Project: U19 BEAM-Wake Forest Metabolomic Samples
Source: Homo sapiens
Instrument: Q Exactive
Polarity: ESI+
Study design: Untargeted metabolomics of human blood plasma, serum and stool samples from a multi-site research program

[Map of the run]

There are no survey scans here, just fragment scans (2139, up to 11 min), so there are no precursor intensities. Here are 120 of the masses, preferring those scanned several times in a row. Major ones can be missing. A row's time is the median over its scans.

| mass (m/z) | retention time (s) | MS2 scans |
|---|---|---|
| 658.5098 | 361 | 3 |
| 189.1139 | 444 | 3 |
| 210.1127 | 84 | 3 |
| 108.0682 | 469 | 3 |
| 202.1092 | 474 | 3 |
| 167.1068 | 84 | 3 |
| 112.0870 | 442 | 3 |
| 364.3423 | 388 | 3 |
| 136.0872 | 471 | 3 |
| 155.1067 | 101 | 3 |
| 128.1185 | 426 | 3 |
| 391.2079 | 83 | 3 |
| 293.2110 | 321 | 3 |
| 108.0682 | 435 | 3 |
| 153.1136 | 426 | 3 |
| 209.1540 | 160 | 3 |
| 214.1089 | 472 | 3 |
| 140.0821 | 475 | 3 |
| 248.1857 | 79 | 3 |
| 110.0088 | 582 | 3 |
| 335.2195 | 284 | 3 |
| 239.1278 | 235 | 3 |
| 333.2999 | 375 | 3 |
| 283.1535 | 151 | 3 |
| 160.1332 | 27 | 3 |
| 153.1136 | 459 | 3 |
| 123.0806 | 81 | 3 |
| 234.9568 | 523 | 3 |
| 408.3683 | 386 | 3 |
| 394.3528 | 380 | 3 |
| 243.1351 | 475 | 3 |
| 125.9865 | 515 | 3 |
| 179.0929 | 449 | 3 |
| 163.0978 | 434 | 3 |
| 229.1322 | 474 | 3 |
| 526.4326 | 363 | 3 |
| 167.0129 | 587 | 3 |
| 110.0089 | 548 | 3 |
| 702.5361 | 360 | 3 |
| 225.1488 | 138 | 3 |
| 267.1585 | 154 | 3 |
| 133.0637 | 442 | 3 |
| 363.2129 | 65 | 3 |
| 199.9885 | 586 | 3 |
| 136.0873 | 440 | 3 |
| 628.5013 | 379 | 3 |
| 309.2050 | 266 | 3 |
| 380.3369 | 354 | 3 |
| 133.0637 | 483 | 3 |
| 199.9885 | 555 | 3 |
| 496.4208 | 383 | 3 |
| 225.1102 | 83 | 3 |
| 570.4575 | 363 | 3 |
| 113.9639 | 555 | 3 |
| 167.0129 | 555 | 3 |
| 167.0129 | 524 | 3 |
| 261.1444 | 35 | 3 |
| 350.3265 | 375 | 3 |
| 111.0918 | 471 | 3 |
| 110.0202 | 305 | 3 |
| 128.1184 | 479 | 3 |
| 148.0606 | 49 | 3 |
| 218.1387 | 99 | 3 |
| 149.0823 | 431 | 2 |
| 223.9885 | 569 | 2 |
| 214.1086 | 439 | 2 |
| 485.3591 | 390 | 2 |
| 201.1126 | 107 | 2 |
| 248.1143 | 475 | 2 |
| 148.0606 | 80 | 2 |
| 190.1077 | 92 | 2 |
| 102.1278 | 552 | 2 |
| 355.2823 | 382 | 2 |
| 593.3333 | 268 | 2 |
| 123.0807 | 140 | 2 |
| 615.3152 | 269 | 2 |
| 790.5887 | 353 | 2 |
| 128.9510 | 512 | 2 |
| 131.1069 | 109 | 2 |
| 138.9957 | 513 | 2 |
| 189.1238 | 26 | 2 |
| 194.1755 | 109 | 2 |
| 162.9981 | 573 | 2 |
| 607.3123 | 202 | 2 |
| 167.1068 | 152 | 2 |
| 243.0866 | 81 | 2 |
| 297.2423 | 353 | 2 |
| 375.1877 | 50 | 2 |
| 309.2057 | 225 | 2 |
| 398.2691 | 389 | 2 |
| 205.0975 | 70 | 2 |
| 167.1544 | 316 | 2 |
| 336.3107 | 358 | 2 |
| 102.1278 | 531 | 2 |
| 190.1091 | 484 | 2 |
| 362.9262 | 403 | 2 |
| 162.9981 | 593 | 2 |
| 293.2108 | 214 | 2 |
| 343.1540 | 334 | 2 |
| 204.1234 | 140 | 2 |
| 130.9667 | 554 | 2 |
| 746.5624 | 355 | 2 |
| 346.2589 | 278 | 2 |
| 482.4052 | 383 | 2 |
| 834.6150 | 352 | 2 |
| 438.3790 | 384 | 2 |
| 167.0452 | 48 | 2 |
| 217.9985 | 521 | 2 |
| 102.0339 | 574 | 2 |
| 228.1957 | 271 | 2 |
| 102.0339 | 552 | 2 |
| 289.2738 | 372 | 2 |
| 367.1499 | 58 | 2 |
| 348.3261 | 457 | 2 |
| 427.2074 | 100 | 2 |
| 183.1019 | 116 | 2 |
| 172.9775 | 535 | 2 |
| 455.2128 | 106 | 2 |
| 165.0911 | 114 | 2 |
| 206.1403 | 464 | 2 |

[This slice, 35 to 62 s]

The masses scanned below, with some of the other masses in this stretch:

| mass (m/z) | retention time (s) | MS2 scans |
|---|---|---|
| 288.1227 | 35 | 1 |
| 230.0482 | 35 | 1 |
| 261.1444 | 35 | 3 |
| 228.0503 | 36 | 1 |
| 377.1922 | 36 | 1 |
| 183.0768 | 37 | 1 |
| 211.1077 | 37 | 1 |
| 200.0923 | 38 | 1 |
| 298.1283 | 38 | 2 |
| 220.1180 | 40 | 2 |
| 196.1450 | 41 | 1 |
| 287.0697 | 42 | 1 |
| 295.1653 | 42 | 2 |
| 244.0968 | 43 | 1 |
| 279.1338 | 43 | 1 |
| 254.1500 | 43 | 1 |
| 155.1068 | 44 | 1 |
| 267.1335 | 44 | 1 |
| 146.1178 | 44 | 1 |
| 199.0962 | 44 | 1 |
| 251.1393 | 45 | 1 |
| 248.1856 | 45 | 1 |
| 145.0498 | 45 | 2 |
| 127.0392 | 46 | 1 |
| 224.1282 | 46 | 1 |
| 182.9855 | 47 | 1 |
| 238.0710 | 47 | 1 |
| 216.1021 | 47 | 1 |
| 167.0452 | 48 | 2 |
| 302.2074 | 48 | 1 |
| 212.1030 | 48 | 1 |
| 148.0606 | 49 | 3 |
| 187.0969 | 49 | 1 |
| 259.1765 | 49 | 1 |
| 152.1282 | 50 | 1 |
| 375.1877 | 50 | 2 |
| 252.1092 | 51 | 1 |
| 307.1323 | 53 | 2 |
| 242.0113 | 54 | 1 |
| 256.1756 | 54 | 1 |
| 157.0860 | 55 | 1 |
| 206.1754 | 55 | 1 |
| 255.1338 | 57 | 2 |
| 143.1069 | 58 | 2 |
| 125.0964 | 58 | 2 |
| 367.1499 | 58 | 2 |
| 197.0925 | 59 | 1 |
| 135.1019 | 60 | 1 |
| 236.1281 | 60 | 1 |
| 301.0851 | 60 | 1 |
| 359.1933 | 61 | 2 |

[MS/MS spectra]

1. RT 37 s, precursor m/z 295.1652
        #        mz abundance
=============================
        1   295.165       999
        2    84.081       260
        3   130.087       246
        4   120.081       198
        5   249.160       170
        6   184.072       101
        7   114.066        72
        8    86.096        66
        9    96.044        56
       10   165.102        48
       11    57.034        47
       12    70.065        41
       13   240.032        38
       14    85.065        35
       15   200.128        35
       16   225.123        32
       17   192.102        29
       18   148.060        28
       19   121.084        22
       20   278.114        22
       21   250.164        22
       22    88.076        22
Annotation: Mass differences fit CH2O2 to 249.160. Candidate ion formulas, none certain: C15H23N2O4+ 0.85. Top candidate: [M+H]+ of C15H22N2O4. Under C15H23N2O4+: peaks explained: 249.160 C14H21N2O2+, 225.123 C11H17N2O3+, 200.128 C10H18NO3+, 192.102 C11H14NO2+, 165.102 C9H13N2O+, 148.060 C5H10NO4+, 130.087 C6H12NO2+, 120.081 C8H10N+, 96.044 C5H6NO+, 88.076 C4H10NO+, 86.096 C5H12N+, 85.065 C5H9O+, 84.081 C5H10N+, 70.065 C4H8N+, 57.034 C3H5O+. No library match.

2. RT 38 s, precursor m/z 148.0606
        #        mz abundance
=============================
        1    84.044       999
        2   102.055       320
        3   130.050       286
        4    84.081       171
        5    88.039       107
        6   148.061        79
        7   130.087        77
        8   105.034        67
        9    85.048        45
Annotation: glutamic acid, C5H9NO4, [M+H]+, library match (level 2). SMILES NC(CCC(=O)O)C(=O)O.
Peaks:
  84.044: C4H6NO+ (loss of CH2O2 + H2O)
  102.055: C4H8NO2+ (loss of CH2O2)
  130.050: C5H8NO3+ (loss of H2O)
  148.061: precursor

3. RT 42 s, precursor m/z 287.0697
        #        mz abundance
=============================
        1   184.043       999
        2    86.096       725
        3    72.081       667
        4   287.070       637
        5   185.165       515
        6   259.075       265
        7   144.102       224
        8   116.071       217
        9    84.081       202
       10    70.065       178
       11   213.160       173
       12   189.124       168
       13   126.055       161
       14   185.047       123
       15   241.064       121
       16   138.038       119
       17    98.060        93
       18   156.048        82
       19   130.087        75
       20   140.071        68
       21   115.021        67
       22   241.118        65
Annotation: Tentative composition C11H15N2O5S+. (p = 0.74).
Peaks:
  70.065: C4H8N+
  72.081: C4H10N+
  84.081: C5H10N+
  86.096: C5H12N+
  98.060: C5H8NO+ (loss of C6H7NO4S)
  115.021: C5H7OS+ (loss of C6H8N2O4)
  116.071: C5H10NO2+ (loss of C6H5NO3S)
  126.055: C6H8NO2+ (loss of C5H7NO3S)
  130.087: C6H12NO2+ (loss of C5H3NO3S)
  138.038: C7H8NS+ (loss of C4H7NO5)
  140.071: C7H10NO2+ (loss of C4H5NO3S)
  156.048: C7H10NOS+ (loss of C4H5NO4)
  184.043: C8H10NO2S+ (loss of C3H5NO3)
  241.064: C10H13N2O3S+ (loss of CH2O2)
  259.075: C10H15N2O4S+ (loss of CO)
  287.070: precursor

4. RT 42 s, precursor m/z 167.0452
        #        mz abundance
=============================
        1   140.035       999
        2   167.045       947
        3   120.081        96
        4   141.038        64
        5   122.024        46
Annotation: C7H7N2O3+; most likely C7H6N2O3 as [M+H]+. No structure assigned. (p = 0.80).
Peaks:
  122.024: C6H4NO2+ (loss of CH3NO)
  140.035: C6H6NO3+ (loss of HCN)
  167.045: precursor

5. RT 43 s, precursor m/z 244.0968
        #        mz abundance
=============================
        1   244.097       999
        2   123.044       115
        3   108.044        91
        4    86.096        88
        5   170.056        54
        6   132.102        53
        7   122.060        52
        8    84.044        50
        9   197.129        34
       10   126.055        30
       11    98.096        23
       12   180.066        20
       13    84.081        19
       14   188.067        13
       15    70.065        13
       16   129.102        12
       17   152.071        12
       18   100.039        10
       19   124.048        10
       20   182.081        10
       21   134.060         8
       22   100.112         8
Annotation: C14H14NO3+; most likely C14H13NO3 as [M+H]+. No structure assigned. A better scan would help confirm this. (p = 0.80).
Peaks:
  70.065: C4H8N+ (loss of C10H6O3)
  84.044: C4H6NO+ (loss of C10H8O2)
  100.039: C4H6NO2+ (loss of C10H8O)
  108.044: C6H6NO+ (loss of C8H8O2)
  122.060: C7H8NO+ (loss of C7H6O2)
  123.044: C7H7O2+ (loss of C7H7NO)
  126.055: C6H8NO2+ (loss of C8H6O)
  134.060: C8H8NO+ (loss of C6H6O2)
  152.071: C8H10NO2+ (loss of C6H4O)
  180.066: C9H10NO3+ (loss of C5H4)
  244.097: precursor

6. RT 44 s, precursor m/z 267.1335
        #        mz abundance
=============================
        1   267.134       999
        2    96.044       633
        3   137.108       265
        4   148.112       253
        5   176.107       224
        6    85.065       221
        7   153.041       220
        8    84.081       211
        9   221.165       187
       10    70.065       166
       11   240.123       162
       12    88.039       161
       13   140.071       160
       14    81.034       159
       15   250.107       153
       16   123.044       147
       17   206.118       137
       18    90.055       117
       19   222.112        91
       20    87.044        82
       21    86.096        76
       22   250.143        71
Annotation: Tentative composition C13H19N2O4+. A better scan would help confirm this. (p = 0.71).
Peaks:
  70.065: C4H8N+ (loss of C9H11NO4)
  81.034: C5H5O+ (loss of C8H14N2O3)
  84.081: C5H10N+ (loss of C8H9NO4)
  85.065: C5H9O+ (loss of C8H10N2O3)
  86.096: C5H12N+ (loss of C8H7NO4)
  87.044: C4H7O2+ (loss of C9H12N2O2)
  88.039: C3H6NO2+ (loss of C10H13NO2)
  90.055: C3H8NO2+ (loss of C10H11NO2)
  96.044: C5H6NO+ (loss of C8H13NO3)
  123.044: C7H7O2+ (loss of C6H12N2O2)
  137.108: C8H13N2+ (loss of C5H6O4)
  140.071: C7H10NO2+ (loss of C6H9NO2)
  148.112: C10H14N+ (loss of C3H5NO4)
  176.107: C11H14NO+ (loss of C2H5NO3)
  206.118: C12H16NO2+ (loss of CH3NO2)
  222.112: C12H16NO3+ (loss of CH3NO)
  240.123: C12H18NO4+ (loss of HCN)
  250.107: C13H16NO4+ (loss of NH3)
  267.134: precursor

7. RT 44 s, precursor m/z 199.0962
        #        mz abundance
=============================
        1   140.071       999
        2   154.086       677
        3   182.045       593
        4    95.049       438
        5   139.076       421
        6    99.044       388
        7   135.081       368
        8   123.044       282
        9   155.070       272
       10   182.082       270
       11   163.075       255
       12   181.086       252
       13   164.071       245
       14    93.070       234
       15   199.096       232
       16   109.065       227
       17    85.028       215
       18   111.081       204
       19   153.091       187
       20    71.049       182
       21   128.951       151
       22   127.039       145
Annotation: Composition C10H15O4+; not identified further. A better scan would help confirm this. (p = 0.98).
Ranked candidates for C10H14O4 [M+H]+:
  1-(2-methyl-5-oxooxolan-2-yl)pentane-1,4-dione, CC(=O)CCC(=O)C1(C)CCC(=O)O1 0.14
  none of these 0.86
Peaks:
  71.049: C4H7O+ (loss of C6H8O3)
  85.028: C4H5O2+ (loss of C6H10O2)
  93.070: C7H9+ (loss of C3H6O4)
  95.049: C6H7O+ (loss of C4H8O3)
  99.044: C5H7O2+ (loss of C5H8O2)
  109.065: C7H9O+ (loss of C3H6O3)
  111.081: C7H11O+ (loss of C3H4O3)
  123.044: C7H7O2+ (loss of C3H8O2)
  127.039: C6H7O3+ (loss of C4H8O)
  135.081: C9H11O+ (loss of CH2O2 + H2O)
  139.076: C8H11O2+ (loss of C2H4O2)
  153.091: C9H13O2+ (loss of CH2O2)
  155.070: C8H11O3+ (loss of C2H4O)
  163.075: C10H11O2+ (loss of 2 H2O)
  181.086: C10H13O3+ (loss of H2O)
  199.096: precursor

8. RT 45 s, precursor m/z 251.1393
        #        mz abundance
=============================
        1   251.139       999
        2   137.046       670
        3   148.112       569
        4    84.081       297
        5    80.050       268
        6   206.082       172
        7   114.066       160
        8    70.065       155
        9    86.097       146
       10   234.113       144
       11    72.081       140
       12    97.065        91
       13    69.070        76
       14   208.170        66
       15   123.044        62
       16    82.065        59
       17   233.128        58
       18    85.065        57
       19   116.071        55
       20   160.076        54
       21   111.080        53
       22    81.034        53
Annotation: Tentative composition C13H19N2O3+. (p = 0.59).
Peaks:
  69.070: C5H9+ (loss of C8H10N2O3)
  70.065: C4H8N+ (loss of C9H11NO3)
  72.081: C4H10N+ (loss of C9H9NO3)
  80.050: C5H6N+ (loss of C8H13NO3)
  81.034: C5H5O+ (loss of C8H14N2O2)
  82.065: C5H8N+ (loss of C8H11NO3)
  84.081: C5H10N+ (loss of C8H9NO3)
  85.065: C5H9O+ (loss of C8H10N2O2)
  86.097: C5H12N+ (loss of C8H7NO3)
  97.065: C6H9O+ (loss of C7H10N2O2)
  111.080: C7H11O+ (loss of C6H8N2O2)
  116.071: C5H10NO2+ (loss of C8H9NO)
  123.044: C7H7O2+ (loss of C6H12N2O)
  148.112: C10H14N+ (loss of C3H5NO3)
  160.076: C10H10NO+ (loss of C3H9NO2)
  206.082: C11H12NO3+ (loss of C2H7N)
  233.128: C13H17N2O2+ (loss of H2O)
  234.113: C13H16NO3+ (loss of NH3)
  251.139: precursor

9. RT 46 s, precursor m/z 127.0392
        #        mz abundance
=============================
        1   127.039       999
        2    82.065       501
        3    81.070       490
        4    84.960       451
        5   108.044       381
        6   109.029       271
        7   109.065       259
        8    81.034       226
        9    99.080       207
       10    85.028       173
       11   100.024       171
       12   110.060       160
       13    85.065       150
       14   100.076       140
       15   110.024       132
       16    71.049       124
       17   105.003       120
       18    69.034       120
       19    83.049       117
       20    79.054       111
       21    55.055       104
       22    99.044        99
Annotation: Tentative composition C6H7O3+. Much of the strong signal is not assigned to this ion.

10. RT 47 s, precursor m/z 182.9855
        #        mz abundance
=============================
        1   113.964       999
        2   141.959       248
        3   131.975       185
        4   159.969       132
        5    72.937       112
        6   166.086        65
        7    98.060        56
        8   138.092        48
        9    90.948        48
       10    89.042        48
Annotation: Likely inorganic or metal-containing ion. (p = 0.80)

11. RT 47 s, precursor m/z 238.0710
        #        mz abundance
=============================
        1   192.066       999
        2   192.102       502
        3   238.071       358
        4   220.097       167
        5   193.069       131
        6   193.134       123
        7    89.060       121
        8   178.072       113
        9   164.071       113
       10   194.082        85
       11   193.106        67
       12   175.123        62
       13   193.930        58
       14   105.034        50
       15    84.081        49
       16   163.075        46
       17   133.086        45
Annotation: C11H12NO5+; most likely C11H11NO5 as [M+H]+. No structure assigned.

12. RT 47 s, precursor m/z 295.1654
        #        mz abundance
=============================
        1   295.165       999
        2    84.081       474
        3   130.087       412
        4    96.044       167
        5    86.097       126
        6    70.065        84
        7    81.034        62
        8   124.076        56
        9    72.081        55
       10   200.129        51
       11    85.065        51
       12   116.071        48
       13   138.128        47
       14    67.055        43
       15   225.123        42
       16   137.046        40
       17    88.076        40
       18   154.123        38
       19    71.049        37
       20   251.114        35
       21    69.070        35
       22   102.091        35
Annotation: Composition C15H23N2O4+; not identified further. (p = 0.92).
Peaks:
  67.055: C5H7+
  69.070: C5H9+
  70.065: C4H8N+
  71.049: C4H7O+
  72.081: C4H10N+
  81.034: C5H5O+
  84.081: C5H10N+
  85.065: C5H9O+
  86.097: C5H12N+
  88.076: C4H10NO+
  96.044: C5H6NO+ (loss of C10H17NO3)
  102.091: C5H12NO+ (loss of C10H11NO3)
  116.071: C5H10NO2+ (loss of C10H13NO2)
  124.076: C7H10NO+ (loss of C8H13NO3)
  130.087: C6H12NO2+ (loss of C9H11NO2)
  138.128: C9H16N+ (loss of C6H7NO4)
  154.123: C9H16NO+ (loss of C6H7NO3)
  200.129: C10H18NO3+ (loss of C5H5NO)
  225.123: C11H17N2O3+ (loss of C4H6O)
  295.165: precursor

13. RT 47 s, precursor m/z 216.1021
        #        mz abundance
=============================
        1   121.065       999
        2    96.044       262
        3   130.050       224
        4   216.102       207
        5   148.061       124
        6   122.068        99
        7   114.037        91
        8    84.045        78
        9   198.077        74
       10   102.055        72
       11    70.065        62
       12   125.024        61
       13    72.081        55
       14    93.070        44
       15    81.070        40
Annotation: Tentative composition C13H14NO2+. (p = 0.62).
Peaks:
  70.065: C4H8N+ (loss of C9H6O2)
  81.070: C6H9+ (loss of C7H5NO2)
  84.045: C4H6NO+ (loss of C9H8O)
  93.070: C7H9+ (loss of C6H5NO2)
  96.044: C5H6NO+ (loss of C8H8O)
  102.055: C4H8NO2+ (loss of C9H6)
  121.065: C8H9O+ (loss of C5H5NO)
  216.102: precursor

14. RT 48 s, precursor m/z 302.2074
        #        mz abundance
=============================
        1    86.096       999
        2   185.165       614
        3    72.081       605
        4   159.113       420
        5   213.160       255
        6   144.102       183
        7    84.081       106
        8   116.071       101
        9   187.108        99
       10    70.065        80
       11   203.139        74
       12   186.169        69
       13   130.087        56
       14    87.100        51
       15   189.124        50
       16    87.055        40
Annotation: Tentatively Ile-Val-Ala, CCC(C)C(N)C(=O)NC(C(=O)NC(C)C(=O)O)C(C)C or a related isomer (C14H27N3O4, [M+H]+). (p = 0.50).
Ranked candidates for C14H27N3O4 [M+H]+:
  Ile-Val-Ala, CCC(C)C(N)C(=O)NC(C(=O)NC(C)C(=O)O)C(C)C 0.23
  Val-Ile-Ala, CCC(C)C(NC(=O)C(N)C(C)C)C(=O)NC(C)C(=O)O 0.04
  Leu-Val-Ala, CC(C)CC(N)C(=O)NC(C(=O)NC(C)C(=O)O)C(C)C 0.03
  none of these 0.70
Peaks:
  70.065: C4H8N+
  72.081: C4H10N+
  84.081: C5H10N+
  86.096: C5H12N+
  87.055: C3H7N2O+
  116.071: C5H10NO2+ (loss of C9H18N2O2)
  130.087: C6H12NO2+ (loss of C8H16N2O2)
  144.102: C7H14NO2+ (loss of C7H14N2O2)
  159.113: C7H15N2O2+ (loss of C7H13NO2)
  185.165: C10H21N2O+ (loss of C4H7NO3)
  187.108: C8H15N2O3+ (loss of C6H13NO)
  189.124: C8H17N2O3+ (loss of C6H11NO)
  203.139: C9H19N2O3+ (loss of C5H9NO)
  213.160: C11H21N2O2+ (loss of C3H7NO2)

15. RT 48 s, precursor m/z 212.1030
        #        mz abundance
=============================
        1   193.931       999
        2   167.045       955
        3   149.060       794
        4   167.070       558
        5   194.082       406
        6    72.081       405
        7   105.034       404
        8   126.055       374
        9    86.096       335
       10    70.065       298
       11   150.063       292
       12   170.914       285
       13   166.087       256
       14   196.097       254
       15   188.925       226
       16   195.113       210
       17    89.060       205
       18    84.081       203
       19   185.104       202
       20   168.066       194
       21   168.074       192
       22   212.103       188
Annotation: Composition C9H14N3O3+; not identified further. A better scan would help confirm this.

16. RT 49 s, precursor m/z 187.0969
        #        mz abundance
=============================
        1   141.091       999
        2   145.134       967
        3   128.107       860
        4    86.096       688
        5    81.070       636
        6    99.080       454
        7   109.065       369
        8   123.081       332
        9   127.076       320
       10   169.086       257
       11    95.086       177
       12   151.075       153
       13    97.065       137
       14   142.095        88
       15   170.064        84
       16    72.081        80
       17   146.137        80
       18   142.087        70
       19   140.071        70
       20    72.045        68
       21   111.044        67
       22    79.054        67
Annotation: Mass differences fit H2O to 169.086, CH2O2 to 141.091, C2H4O2 to 127.076, CH2O2 + H2O to 123.081. Low-mass fragments fit 142.087 C7H12NO2+, 141.091 C8H13O2+, 140.071 C7H10NO2+, 127.076 C7H11O2+, 123.081 C8H11O+, 111.044 C6H7O2+, 109.065 C7H9O+, 99.080 C6H11O+, 97.065 C6H9O+, 95.086 C7H11+, 81.070 C6H9+, 79.054 C6H7+. Formula: undetermined. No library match.

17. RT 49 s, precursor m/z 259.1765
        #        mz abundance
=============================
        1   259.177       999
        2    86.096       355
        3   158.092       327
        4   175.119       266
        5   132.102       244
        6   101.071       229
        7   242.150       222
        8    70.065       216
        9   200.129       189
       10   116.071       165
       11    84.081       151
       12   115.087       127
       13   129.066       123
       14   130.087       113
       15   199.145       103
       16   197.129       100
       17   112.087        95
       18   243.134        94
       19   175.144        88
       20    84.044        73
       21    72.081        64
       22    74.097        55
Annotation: C11H23N4O3+; most likely C11H22N4O3 as [M+H]+. No structure assigned. (p = 0.93). Likely class: Carboxylic acids and derivatives.
Peaks:
  70.065: C4H8N+ (loss of C7H15N3O3)
  72.081: C4H10N+ (loss of C7H13N3O3)
  74.097: C4H12N+ (loss of C7H11N3O3)
  84.044: C4H6NO+ (loss of C7H17N3O2)
  84.081: C5H10N+ (loss of C6H13N3O3)
  86.096: C5H12N+ (loss of C6H11N3O3)
  101.071: C4H9N2O+ (loss of C7H14N2O2)
  112.087: C5H10N3+ (loss of C6H13NO3)
  115.087: C5H11N2O+ (loss of C6H12N2O2)
  116.071: C5H10NO2+ (loss of C6H13N3O)
  129.066: C5H9N2O2+ (loss of C6H14N2O)
  130.087: C6H12NO2+ (loss of C5H11N3O)
  132.102: C6H14NO2+ (loss of C5H9N3O)
  158.092: C6H12N3O2+ (loss of C5H11NO)
  175.119: C6H15N4O2+ (loss of C5H8O)
  175.144: C8H19N2O2+ (loss of C3H4N2O)
  197.129: C10H17N2O2+ (loss of CH6N2O)
  199.145: C10H19N2O2+ (loss of CH4N2O)
  200.129: C10H18NO3+ (loss of CH5N3)
  242.150: C11H20N3O3+ (loss of NH3)
  259.177: precursor

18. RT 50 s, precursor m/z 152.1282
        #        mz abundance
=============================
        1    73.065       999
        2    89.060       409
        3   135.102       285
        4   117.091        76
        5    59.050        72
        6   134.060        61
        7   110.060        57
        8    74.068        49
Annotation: Tentatively 2-(2-Ethoxyethoxy)ethanol, CCOCCOCCO (C6H14O3, [M+NH4]+). (p = 0.65). Likely class: Organooxygen compounds.
Ranked candidates for C6H14O3 [M+NH4]+:
  2-(2-Ethoxyethoxy)ethanol, CCOCCOCCO 0.65
  none of these 0.35
Peaks:
  59.050: C3H7O+
  73.065: C4H9O+
  89.060: C4H9O2+
  117.091: C6H13O2+ (loss of H2O + NH3)
  135.102: C6H15O3+ (loss of NH3)

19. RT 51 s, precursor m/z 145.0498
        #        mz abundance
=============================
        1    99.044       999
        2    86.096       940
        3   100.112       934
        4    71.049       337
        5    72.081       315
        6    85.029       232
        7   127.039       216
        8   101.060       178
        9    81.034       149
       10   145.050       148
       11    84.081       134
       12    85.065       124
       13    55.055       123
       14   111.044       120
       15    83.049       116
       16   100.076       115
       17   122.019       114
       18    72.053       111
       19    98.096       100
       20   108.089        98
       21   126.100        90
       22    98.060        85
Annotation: Mass differences fit H2O to 127.039, CH2O2 to 99.044, C2H4O2 to 85.029, C2H2O3 to 71.049. Low-mass fragments fit 127.039 C6H7O3+, 111.044 C6H7O2+, 101.060 C5H9O2+, 99.044 C5H7O2+, 85.065 C5H9O+, 85.029 C4H5O2+, 83.049 C5H7O+, 81.034 C5H5O+, 71.049 C4H7O+, 55.055 C4H7+. Formula: undetermined. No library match.

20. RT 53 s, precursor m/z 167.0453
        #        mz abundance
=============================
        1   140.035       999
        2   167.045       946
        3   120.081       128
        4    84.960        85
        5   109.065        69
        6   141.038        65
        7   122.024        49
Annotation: C7H7N2O3+; most likely C7H6N2O3 as [M+H]+. No structure assigned. (p = 0.82).
Peaks:
  122.024: C6H4NO2+ (loss of CH3NO)
  140.035: C6H6NO3+ (loss of HCN)
  167.045: precursor

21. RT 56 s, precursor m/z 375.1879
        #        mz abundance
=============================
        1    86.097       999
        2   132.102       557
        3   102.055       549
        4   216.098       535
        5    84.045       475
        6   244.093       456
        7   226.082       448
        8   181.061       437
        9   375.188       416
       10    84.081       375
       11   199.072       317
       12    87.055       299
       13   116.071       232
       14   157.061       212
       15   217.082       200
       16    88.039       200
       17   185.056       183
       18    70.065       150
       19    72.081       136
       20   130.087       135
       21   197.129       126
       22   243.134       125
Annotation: C15H27N4O7+; most likely C15H26N4O7 as [M+H]+. No structure assigned. (p = 0.99).
Ranked candidates for C15H26N4O7 [M+H]+:
  Asn-Glu-Ile, CCC(C)C(NC(=O)C(CCC(=O)O)NC(=O)C(N)CC(N)=O)C(=O)O 0.09
  Asn-Glu-Leu, CC(C)CC(NC(=O)C(CCC(=O)O)NC(=O)C(N)CC(N)=O)C(=O)O 0.06
  none of these 0.85
Peaks:
  70.065: C4H8N+
  72.081: C4H10N+
  84.045: C4H6NO+
  84.081: C5H10N+
  86.097: C5H12N+
  87.055: C3H7N2O+
  88.039: C3H6NO2+
  102.055: C4H8NO2+
  116.071: C5H10NO2+
  130.087: C6H12NO2+
  132.102: C6H14NO2+
  157.061: C6H9N2O3+
  181.061: C8H9N2O3+ (loss of C7H18N2O4)
  185.056: C7H9N2O4+ (loss of C8H18N2O3)
  197.129: C10H17N2O2+ (loss of C5H10N2O5)
  199.072: C8H11N2O4+ (loss of C7H16N2O3)
  216.098: C8H14N3O4+ (loss of C7H13NO3)
  217.082: C8H13N2O5+ (loss of C7H14N2O2)
  226.082: C9H12N3O4+ (loss of C6H15NO3)
  243.134: C11H19N2O4+ (loss of C4H8N2O3)
  244.093: C9H14N3O5+ (loss of C6H13NO2)
  375.188: precursor

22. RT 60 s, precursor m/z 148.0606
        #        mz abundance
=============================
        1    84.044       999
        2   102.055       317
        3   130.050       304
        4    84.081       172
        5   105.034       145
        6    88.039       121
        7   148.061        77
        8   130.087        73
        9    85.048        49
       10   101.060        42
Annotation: glutamic acid, NC(CCC(=O)O)C(=O)O; C5H9NO4, [M+H]+. No standard was run. (p = 0.90). Likely class: Carboxylic acids and derivatives.
Ranked candidates for C5H9NO4 [M+H]+:
  glutamic acid, NC(CCC(=O)O)C(=O)O 0.90
  none of these 0.10
Peaks:
  84.044: C4H6NO+ (loss of CH2O2 + H2O)
  88.039: C3H6NO2+ (loss of C2H4O2)
  102.055: C4H8NO2+ (loss of CH2O2)
  130.050: C5H8NO3+ (loss of H2O)
  148.061: precursor

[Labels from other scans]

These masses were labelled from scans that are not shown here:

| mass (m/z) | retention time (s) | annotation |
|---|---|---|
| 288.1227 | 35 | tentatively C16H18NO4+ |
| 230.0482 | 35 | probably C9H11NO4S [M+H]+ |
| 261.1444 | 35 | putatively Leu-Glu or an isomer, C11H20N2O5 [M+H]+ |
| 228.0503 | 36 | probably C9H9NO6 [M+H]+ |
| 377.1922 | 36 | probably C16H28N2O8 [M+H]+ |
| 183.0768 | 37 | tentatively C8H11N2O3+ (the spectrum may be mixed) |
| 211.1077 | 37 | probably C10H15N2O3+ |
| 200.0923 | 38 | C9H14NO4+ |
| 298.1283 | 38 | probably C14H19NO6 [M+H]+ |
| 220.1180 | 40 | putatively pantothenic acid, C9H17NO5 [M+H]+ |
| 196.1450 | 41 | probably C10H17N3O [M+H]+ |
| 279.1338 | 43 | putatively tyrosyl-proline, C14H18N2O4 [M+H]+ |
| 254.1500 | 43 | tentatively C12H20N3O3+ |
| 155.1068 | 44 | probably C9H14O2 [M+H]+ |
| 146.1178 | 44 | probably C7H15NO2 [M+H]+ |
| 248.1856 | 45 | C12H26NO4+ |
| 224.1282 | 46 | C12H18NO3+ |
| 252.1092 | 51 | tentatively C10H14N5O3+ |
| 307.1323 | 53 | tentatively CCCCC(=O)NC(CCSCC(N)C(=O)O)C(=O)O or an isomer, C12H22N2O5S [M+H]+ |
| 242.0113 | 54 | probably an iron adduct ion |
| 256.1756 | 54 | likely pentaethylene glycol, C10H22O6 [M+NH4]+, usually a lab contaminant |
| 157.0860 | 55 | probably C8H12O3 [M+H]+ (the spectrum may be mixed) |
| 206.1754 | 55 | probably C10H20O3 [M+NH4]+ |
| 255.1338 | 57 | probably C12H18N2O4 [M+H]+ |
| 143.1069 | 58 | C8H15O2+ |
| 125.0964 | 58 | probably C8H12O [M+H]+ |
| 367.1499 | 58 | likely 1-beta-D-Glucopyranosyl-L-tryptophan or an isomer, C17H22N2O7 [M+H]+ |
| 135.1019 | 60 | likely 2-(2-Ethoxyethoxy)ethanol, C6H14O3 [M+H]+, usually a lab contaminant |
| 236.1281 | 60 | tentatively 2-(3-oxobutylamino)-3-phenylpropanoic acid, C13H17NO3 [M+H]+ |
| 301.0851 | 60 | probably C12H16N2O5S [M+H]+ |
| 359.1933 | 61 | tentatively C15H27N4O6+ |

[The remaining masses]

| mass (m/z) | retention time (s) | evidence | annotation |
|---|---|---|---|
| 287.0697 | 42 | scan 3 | tentatively C11H15N2O5S+ |
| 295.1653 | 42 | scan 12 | C15H23N2O4+ |
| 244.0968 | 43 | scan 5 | probably C14H13NO3 [M+H]+ |
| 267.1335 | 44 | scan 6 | tentatively C13H19N2O4+ |
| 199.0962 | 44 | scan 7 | probably C10H15O4+ |
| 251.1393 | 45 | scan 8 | tentatively C13H19N2O3+ |
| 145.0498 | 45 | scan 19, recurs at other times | unknown (perhaps background, or a peak's tail) |
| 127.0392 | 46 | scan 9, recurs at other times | tentatively C6H7O3+ (the spectrum may be mixed) (perhaps background, or a peak's tail) |
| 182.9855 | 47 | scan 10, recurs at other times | probably an inorganic or metal-containing ion (perhaps background, or a peak's tail) |
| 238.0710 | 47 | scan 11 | probably C11H11NO5 [M+H]+ |
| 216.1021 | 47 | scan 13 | tentatively C13H14NO2+ |
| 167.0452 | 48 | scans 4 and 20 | probably C7H6N2O3 [M+H]+ |
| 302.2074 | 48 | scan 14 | tentatively Ile-Val-Ala or an isomer, C14H27N3O4 [M+H]+ |
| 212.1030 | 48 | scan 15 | probably C9H14N3O3+ |
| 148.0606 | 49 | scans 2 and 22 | putatively glutamic acid, C5H9NO4 [M+H]+ |
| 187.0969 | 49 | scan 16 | unknown |
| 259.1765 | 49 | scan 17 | probably C11H22N4O3 [M+H]+ |
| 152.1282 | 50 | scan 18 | tentatively 2-(2-Ethoxyethoxy)ethanol, C6H14O3 [M+NH4]+, usually a lab contaminant |
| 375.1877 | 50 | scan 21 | probably C15H26N4O7 [M+H]+ |
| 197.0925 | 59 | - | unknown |